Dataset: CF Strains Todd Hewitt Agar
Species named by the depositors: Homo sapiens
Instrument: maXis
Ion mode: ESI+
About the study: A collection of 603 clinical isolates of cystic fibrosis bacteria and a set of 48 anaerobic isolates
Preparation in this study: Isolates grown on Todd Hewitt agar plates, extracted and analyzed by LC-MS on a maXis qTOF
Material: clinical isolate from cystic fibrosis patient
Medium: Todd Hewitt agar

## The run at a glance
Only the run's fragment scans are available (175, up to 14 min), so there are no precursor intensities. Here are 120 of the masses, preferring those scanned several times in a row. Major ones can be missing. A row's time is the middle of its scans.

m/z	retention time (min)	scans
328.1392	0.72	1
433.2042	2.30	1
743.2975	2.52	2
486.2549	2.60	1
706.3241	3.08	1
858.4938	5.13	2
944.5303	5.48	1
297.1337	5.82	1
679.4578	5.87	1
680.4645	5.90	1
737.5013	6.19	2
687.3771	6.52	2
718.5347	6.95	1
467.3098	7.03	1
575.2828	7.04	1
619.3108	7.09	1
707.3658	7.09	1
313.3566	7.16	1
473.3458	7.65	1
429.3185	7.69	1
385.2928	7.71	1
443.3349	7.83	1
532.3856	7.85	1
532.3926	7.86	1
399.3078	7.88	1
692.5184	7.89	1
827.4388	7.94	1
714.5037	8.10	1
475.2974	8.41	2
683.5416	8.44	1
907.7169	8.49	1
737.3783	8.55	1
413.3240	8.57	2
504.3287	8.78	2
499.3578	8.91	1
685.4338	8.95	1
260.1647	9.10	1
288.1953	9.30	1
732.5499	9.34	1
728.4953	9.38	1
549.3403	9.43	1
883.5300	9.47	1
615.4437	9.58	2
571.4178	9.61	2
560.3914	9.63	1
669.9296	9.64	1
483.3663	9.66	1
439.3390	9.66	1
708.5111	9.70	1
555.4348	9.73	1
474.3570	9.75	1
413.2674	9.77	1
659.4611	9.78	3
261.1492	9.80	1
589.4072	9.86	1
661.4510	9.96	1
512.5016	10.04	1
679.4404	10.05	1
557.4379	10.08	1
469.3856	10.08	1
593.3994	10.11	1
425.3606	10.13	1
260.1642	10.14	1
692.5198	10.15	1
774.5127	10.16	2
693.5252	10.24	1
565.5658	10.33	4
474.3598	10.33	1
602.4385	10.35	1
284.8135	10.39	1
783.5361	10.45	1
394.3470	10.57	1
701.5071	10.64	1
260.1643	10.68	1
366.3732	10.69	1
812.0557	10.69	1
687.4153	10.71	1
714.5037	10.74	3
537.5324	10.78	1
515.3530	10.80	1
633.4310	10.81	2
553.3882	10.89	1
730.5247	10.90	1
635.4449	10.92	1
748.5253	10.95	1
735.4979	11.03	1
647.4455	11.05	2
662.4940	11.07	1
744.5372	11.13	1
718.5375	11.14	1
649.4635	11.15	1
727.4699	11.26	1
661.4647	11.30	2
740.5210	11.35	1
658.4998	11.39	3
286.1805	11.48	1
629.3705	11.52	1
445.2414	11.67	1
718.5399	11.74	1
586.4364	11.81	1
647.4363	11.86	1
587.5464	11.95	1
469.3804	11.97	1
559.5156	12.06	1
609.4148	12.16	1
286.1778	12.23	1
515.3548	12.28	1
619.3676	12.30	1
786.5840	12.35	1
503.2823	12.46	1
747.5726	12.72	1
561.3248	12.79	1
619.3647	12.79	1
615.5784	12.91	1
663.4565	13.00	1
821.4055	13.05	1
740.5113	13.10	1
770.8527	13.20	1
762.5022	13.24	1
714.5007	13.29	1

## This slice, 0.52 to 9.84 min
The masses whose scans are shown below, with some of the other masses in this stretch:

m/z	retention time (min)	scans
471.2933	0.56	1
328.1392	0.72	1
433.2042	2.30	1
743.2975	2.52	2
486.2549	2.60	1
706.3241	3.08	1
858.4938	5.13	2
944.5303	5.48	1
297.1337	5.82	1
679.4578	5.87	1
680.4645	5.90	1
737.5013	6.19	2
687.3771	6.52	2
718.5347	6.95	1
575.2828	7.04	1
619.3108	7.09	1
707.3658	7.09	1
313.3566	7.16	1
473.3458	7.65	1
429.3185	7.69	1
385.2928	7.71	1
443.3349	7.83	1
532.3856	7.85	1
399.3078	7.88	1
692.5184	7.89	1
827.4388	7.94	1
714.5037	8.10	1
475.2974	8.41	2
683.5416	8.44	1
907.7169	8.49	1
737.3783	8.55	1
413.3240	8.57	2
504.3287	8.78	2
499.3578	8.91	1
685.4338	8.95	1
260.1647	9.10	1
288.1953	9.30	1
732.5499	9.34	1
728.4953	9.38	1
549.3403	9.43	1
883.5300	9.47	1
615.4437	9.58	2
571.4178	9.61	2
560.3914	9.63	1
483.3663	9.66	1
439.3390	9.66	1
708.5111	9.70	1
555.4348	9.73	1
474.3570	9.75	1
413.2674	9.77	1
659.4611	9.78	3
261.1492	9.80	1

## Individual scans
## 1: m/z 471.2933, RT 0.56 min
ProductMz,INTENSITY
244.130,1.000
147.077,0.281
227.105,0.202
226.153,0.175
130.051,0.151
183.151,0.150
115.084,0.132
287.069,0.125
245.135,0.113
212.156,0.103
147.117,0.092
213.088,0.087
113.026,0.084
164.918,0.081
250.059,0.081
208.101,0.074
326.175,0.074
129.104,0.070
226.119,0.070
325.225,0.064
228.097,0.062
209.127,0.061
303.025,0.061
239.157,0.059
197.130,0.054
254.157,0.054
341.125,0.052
Likely formula C21H38N6O6 ([M+H]+, ion C21H39N6O6+). A better scan would help confirm this. (p = 0.74).
Possible structures for C21H38N6O6 [M+H]+ (probability):
0.13 CC(C)C(NC(=O)C(N)CCCCN)C(=O)N1CCCC1C(=O)NC(CCC(N)=O)C(=O)O (in silico)
0.87 other
Peak formulas, by exact mass:
228.097 C9H14N3O4+
226.119 C10H16N3O3+
209.127 C11H17N2O2+
197.130 C15H17+
147.117 C11H15+
147.077 C5H11N2O3+

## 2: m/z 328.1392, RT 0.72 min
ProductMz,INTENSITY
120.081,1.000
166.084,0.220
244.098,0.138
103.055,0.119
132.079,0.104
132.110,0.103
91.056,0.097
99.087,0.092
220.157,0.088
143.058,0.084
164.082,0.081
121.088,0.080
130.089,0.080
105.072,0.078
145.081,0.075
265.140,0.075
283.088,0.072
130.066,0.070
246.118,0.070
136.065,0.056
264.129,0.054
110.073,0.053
Likely formula C15H21NO7 ([M+H]+, ion C15H22NO7+). (p = 0.88). Likely class: Carboxylic acids and derivatives. A better scan would help confirm this.
Peak formulas, by exact mass:
244.098 C14H14NO3+
132.079 C9H10N+
130.066 C9H8N+
120.081 C8H10N+
103.055 C8H7+

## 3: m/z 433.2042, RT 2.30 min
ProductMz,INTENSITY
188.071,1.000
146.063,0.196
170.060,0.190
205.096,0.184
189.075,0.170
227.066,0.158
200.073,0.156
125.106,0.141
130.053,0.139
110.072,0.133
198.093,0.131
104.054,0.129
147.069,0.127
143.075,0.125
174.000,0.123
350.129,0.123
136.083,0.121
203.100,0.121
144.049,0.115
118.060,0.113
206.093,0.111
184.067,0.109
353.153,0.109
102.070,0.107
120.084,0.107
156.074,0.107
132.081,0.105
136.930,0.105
Best ion formula, uncertain: C21H29N4O6+. A better scan would help confirm this. (p = 0.74).
Peak formulas, by exact mass:
227.066 C9H11N2O5+
205.096 C11H13N2O2+
188.071 C11H10NO2+
170.060 C11H8NO+
132.081 C9H10N+
125.106 C7H13N2+
118.060 C3H8N3O2+

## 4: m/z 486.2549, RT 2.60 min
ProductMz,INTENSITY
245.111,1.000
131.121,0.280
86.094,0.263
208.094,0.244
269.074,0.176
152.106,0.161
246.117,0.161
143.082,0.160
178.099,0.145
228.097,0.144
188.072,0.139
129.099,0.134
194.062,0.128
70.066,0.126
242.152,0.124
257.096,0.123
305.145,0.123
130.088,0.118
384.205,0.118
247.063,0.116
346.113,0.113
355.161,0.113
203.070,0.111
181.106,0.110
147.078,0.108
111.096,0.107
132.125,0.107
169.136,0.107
Best ion formula, uncertain: C21H36N5O8+. This spectrum alone may not be enough to confirm it. (p = 0.60).
Peak formulas, by exact mass:
305.145 C11H21N4O6+
246.117 C8H16N5O4+
242.152 C16H20NO+
228.097 C9H14N3O4+
203.070 C12H11O3+
152.106 C9H14NO+
143.082 C6H11N2O2+

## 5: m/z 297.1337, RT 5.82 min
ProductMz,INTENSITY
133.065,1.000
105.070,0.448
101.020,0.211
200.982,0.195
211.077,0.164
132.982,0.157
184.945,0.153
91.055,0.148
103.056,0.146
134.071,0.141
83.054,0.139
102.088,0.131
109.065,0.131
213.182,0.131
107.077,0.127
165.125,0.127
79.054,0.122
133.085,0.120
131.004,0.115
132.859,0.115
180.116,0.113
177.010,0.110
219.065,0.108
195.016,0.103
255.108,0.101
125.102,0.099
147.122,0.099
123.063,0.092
Best ion formula, uncertain: C15H21O6+.

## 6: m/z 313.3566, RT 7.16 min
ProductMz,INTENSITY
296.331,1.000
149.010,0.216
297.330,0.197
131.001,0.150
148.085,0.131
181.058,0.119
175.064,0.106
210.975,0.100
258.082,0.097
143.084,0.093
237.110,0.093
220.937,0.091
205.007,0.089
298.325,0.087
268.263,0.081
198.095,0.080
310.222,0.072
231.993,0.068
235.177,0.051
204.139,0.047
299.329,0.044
Best ion formula, uncertain: C20H45N2+. A better scan would help confirm this. Much of the strong signal is not assigned to this ion.

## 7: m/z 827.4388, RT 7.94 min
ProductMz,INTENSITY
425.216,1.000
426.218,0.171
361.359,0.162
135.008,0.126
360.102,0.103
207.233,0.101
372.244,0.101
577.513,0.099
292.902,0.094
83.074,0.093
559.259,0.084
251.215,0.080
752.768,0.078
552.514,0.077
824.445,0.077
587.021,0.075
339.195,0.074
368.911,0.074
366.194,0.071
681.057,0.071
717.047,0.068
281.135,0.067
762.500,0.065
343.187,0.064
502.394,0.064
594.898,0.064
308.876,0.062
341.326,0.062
Best ion formula, uncertain: C40H68NaO16+. (p = 0.76).
Peak formulas, by exact mass:
339.195 C22H27O3+

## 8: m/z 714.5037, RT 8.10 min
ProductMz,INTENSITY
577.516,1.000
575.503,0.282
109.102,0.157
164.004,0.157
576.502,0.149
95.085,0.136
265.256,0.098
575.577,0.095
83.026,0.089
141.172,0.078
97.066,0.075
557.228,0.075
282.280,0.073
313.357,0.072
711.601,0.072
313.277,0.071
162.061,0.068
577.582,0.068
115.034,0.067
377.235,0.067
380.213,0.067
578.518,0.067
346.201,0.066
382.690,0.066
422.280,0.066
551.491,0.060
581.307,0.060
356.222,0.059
A weak lead: PE 32:0, C37H74NO8P, [M+Na]+. (p = 0.58).
Peak formulas, by exact mass:
577.516 C35H70NaO4+
422.280 C22H42NNaO3P+
356.222 C22H30NO3+
346.201 C20H28NO4+
282.280 C18H36NO+
109.102 C8H13+
97.066 C6H9O+
95.085 C7H11+

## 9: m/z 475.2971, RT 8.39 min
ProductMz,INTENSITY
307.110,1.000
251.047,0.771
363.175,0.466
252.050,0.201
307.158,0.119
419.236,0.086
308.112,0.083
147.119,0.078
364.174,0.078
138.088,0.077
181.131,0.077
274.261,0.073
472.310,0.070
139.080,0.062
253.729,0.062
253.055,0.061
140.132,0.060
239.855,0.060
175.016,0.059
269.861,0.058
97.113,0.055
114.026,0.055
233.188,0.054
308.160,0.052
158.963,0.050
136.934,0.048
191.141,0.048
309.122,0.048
Likely formula C28H43O4P ([M+H]+, ion C28H44O4P+). A better scan would help confirm this. (p = 0.72).
Possible structures for C28H43O4P [M+H]+ (probability):
0.24 CC(C)(C)CC(C)(C)c1ccc(OP(=O)(O)Oc2ccc(C(C)(C)CC(C)(C)C)cc2)cc1
0.03 bis(4-octylphenyl) hydrogen phosphate, CCCCCCCCc1ccc(OP(=O)(O)Oc2ccc(CCCCCCCC)cc2)cc1
0.03 bis(2,4-ditert-butylphenyl) hydrogen phosphate, CC(C)(C)c1ccc(OP(=O)(O)Oc2ccc(C(C)(C)C)cc2C(C)(C)C)c(C(C)(C)C)c1
0.70 other
Peak formulas, by exact mass:
419.236 C24H36O4P+
309.122 C16H22O4P+
307.110 C16H20O4P+
233.188 C16H25O+
175.016 C6H8O4P+

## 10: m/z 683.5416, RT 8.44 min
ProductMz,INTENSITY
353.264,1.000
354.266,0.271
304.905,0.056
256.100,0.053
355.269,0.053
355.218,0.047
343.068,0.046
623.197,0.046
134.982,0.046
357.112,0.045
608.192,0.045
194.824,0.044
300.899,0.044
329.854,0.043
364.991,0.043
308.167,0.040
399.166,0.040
The ion is C38H76NaO8+. A better scan would help confirm this. (p = 0.93).
Peak formulas, by exact mass:
353.264 C19H38NaO4+

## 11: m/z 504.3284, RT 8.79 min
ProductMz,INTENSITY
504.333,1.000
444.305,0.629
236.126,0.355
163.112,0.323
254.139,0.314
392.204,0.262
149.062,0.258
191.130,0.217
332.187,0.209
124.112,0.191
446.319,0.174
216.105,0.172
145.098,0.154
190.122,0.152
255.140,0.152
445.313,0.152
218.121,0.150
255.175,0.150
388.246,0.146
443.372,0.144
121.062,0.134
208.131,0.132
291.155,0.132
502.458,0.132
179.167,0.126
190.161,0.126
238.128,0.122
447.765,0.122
Mass differences fit C2H4O2 to 444.305. By mass alone: 163.112 C11H15O+, 124.112 C8H14N+.

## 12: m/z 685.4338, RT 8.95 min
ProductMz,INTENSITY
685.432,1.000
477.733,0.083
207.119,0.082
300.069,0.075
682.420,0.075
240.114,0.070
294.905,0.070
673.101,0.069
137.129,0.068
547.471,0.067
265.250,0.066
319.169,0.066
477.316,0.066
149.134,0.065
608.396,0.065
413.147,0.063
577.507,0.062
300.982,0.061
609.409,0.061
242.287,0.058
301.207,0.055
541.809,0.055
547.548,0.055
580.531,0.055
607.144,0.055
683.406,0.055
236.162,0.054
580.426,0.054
Best ion formula, uncertain: C42H63NaO4P+. This ion alone may not settle the call.

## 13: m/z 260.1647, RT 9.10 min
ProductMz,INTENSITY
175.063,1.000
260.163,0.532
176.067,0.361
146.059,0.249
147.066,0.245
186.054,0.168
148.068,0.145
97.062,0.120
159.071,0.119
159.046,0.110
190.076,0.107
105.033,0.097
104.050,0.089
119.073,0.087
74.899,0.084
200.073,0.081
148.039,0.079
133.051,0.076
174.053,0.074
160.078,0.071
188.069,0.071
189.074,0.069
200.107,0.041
The ion is C16H22NO2+. A better scan would help confirm this.

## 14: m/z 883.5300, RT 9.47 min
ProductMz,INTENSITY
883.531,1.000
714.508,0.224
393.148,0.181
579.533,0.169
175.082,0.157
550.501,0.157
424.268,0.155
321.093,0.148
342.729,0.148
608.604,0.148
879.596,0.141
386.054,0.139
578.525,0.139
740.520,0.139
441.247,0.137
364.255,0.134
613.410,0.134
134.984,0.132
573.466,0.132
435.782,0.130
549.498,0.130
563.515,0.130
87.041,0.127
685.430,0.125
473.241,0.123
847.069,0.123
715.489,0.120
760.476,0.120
Best ion formula, uncertain: C45H81NaO13P+. This ion alone may not settle the call. (p = 0.66).
Peak formulas, by exact mass:
883.531 C45H81NaO13P+ (precursor)
134.984 C3H4O4P+

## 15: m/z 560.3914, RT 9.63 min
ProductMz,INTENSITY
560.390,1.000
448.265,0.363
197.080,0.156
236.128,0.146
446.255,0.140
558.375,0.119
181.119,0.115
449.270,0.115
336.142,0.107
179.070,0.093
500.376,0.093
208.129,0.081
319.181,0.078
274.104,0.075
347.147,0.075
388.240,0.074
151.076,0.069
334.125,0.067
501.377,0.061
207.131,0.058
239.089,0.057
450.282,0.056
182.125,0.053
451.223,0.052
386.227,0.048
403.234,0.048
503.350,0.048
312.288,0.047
Best ion formula, uncertain: C31H55NNaO6+. A better scan would help confirm this. (p = 0.72).
Peak formulas, by exact mass:
560.390 C31H55NNaO6+ (precursor)
500.376 C31H50NO4+
448.265 C23H39NNaO6+
386.227 C21H33NNaO4+
347.147 C17H24NaO6+
336.142 C15H23NNaO6+
334.125 C15H21NNaO6+
312.288 C19H38NO2+
274.104 C13H17NNaO4+
236.128 C13H18NO3+
208.129 C10H19NNaO2+
197.080 C10H13O4+
181.119 C9H18NaO2+
179.070 C10H11O3+
151.076 C9H11O2+

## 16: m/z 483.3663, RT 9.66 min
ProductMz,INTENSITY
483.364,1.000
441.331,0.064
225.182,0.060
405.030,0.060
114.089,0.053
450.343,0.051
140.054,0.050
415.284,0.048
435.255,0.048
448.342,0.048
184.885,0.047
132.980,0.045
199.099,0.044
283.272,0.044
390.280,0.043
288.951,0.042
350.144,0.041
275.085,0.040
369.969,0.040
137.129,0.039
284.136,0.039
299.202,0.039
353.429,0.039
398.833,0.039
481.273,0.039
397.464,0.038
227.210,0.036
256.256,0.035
Best ion formula, uncertain: C26H52NaO6+. This ion alone may not settle the call.

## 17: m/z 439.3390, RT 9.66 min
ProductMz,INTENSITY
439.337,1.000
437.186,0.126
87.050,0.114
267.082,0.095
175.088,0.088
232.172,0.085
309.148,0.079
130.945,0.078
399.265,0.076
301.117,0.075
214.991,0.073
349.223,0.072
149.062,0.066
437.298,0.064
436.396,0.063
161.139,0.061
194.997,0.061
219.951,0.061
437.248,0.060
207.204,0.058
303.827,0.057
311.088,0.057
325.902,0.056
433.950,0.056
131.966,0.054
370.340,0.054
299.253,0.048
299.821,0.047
Best ion formula, uncertain: C24H48NaO5+. This ion alone may not settle the call.

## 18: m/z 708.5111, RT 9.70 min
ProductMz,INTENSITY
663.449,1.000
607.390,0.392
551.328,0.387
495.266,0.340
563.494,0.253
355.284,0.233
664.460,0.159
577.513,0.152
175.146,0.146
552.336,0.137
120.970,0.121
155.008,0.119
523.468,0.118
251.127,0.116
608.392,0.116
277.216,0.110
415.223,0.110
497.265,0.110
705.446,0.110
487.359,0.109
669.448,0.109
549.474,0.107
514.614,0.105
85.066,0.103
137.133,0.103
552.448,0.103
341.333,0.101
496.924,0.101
Mass differences fit C2H7N to 663.449. By mass alone: 137.133 C10H17+, 85.066 C5H9O+.

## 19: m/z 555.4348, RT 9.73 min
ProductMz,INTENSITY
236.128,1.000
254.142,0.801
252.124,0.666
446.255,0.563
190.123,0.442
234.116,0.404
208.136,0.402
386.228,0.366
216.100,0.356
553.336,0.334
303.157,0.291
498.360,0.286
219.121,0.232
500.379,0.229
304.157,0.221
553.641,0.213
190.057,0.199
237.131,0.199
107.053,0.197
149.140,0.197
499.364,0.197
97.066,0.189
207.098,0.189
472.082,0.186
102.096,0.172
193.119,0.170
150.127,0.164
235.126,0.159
Best ion formula, uncertain: C31H59N2O6+. This ion alone may not settle the call.

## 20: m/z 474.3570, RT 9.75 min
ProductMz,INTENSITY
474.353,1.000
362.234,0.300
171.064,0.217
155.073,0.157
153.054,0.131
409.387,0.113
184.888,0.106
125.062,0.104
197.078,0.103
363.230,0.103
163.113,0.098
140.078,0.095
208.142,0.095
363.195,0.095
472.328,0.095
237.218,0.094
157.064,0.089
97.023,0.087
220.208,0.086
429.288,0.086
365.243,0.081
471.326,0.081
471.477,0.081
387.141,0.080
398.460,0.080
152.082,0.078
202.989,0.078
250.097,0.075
Best ion formula, uncertain: C29H48NO4+.

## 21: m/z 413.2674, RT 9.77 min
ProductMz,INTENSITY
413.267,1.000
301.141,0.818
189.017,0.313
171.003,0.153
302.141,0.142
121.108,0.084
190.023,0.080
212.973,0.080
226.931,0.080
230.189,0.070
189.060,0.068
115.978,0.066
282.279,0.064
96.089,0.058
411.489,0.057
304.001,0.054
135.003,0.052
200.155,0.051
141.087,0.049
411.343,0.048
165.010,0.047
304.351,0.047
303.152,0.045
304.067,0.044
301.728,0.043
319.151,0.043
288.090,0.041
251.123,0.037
[M+Na]+ of C24H38O4; a weak lead is Diisooctyl phthalate, CC(C)CCCCCOC(=O)c1ccccc1C(=O)OCCCCCC(C)C or something close to it. (p = 0.56). Likely class: Benzene and substituted derivatives.
Peak formulas, by exact mass:
413.267 C24H38NaO4+ (precursor)
301.141 C16H22NaO4+
251.123 C12H20NaO4+
141.087 C6H14NaO2+

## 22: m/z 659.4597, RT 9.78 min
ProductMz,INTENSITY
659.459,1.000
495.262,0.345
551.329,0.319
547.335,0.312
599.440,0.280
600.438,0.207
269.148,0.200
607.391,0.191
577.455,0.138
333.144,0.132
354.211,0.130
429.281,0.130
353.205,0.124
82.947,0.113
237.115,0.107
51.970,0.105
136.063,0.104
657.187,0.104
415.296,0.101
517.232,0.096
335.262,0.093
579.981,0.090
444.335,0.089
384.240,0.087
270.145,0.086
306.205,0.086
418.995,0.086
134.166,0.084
Likely formula C36H64N2O7 ([M+Na]+, ion C36H64N2NaO7+). A better scan would help confirm this. (p = 0.85).
Peak formulas, by exact mass:
659.459 C36H64N2NaO7+ (precursor)
547.335 C28H48N2NaO7+
415.296 C25H39N2O3+
270.145 C15H21NNaO2+

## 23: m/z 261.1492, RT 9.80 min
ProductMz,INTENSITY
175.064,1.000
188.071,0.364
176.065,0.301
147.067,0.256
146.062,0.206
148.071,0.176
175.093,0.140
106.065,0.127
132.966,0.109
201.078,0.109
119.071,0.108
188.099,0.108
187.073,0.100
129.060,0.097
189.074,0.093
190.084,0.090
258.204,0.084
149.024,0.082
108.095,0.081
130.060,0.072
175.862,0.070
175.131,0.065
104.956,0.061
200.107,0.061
Best ion formula, uncertain: C16H21O3+. A better scan would help confirm this. Much of the strong signal is not assigned to this ion.

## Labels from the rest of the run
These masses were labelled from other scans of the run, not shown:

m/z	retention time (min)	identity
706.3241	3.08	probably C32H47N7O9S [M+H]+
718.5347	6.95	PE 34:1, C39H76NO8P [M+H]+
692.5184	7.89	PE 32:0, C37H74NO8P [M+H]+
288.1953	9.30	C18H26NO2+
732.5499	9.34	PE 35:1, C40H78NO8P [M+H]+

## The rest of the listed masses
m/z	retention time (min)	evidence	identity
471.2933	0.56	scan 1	probably C21H38N6O6 [M+H]+
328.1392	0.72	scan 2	probably C15H21NO7 [M+H]+
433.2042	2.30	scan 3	tentatively C21H29N4O6+
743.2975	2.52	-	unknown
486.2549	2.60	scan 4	tentatively C21H36N5O8+
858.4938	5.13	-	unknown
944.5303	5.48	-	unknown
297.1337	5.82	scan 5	tentatively C15H21O6+
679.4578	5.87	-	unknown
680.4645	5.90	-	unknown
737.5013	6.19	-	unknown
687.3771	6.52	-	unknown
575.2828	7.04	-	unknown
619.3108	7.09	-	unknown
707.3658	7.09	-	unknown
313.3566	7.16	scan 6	tentatively C20H45N2+ (the spectrum may be mixed)
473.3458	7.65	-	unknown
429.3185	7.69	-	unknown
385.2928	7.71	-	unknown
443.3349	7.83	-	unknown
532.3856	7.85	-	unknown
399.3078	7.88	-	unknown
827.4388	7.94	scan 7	tentatively C40H68NaO16+
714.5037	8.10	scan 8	tentatively PE 32:0, C37H74NO8P [M+Na]+
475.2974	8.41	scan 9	probably C28H43O4P [M+H]+
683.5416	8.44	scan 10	probably C38H76NaO8+
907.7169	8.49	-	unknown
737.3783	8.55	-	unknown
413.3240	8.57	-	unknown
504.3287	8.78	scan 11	unknown
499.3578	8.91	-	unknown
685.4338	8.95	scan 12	tentatively C42H63NaO4P+
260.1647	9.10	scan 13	probably C16H22NO2+
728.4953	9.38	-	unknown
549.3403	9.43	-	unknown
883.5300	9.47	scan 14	tentatively C45H81NaO13P+
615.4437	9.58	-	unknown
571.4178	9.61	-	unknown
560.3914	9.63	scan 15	tentatively C31H55NNaO6+
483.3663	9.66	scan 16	tentatively C26H52NaO6+
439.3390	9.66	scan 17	tentatively C24H48NaO5+
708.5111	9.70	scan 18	unknown
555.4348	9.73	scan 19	tentatively C31H59N2O6+
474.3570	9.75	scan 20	tentatively C29H48NO4+
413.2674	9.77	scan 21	tentatively Diisooctyl phthalate or an isomer, C24H38O4 [M+Na]+, usually a lab contaminant
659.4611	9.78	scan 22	probably C36H64N2O7 [M+Na]+
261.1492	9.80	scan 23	tentatively C16H21O3+ (the spectrum may be mixed)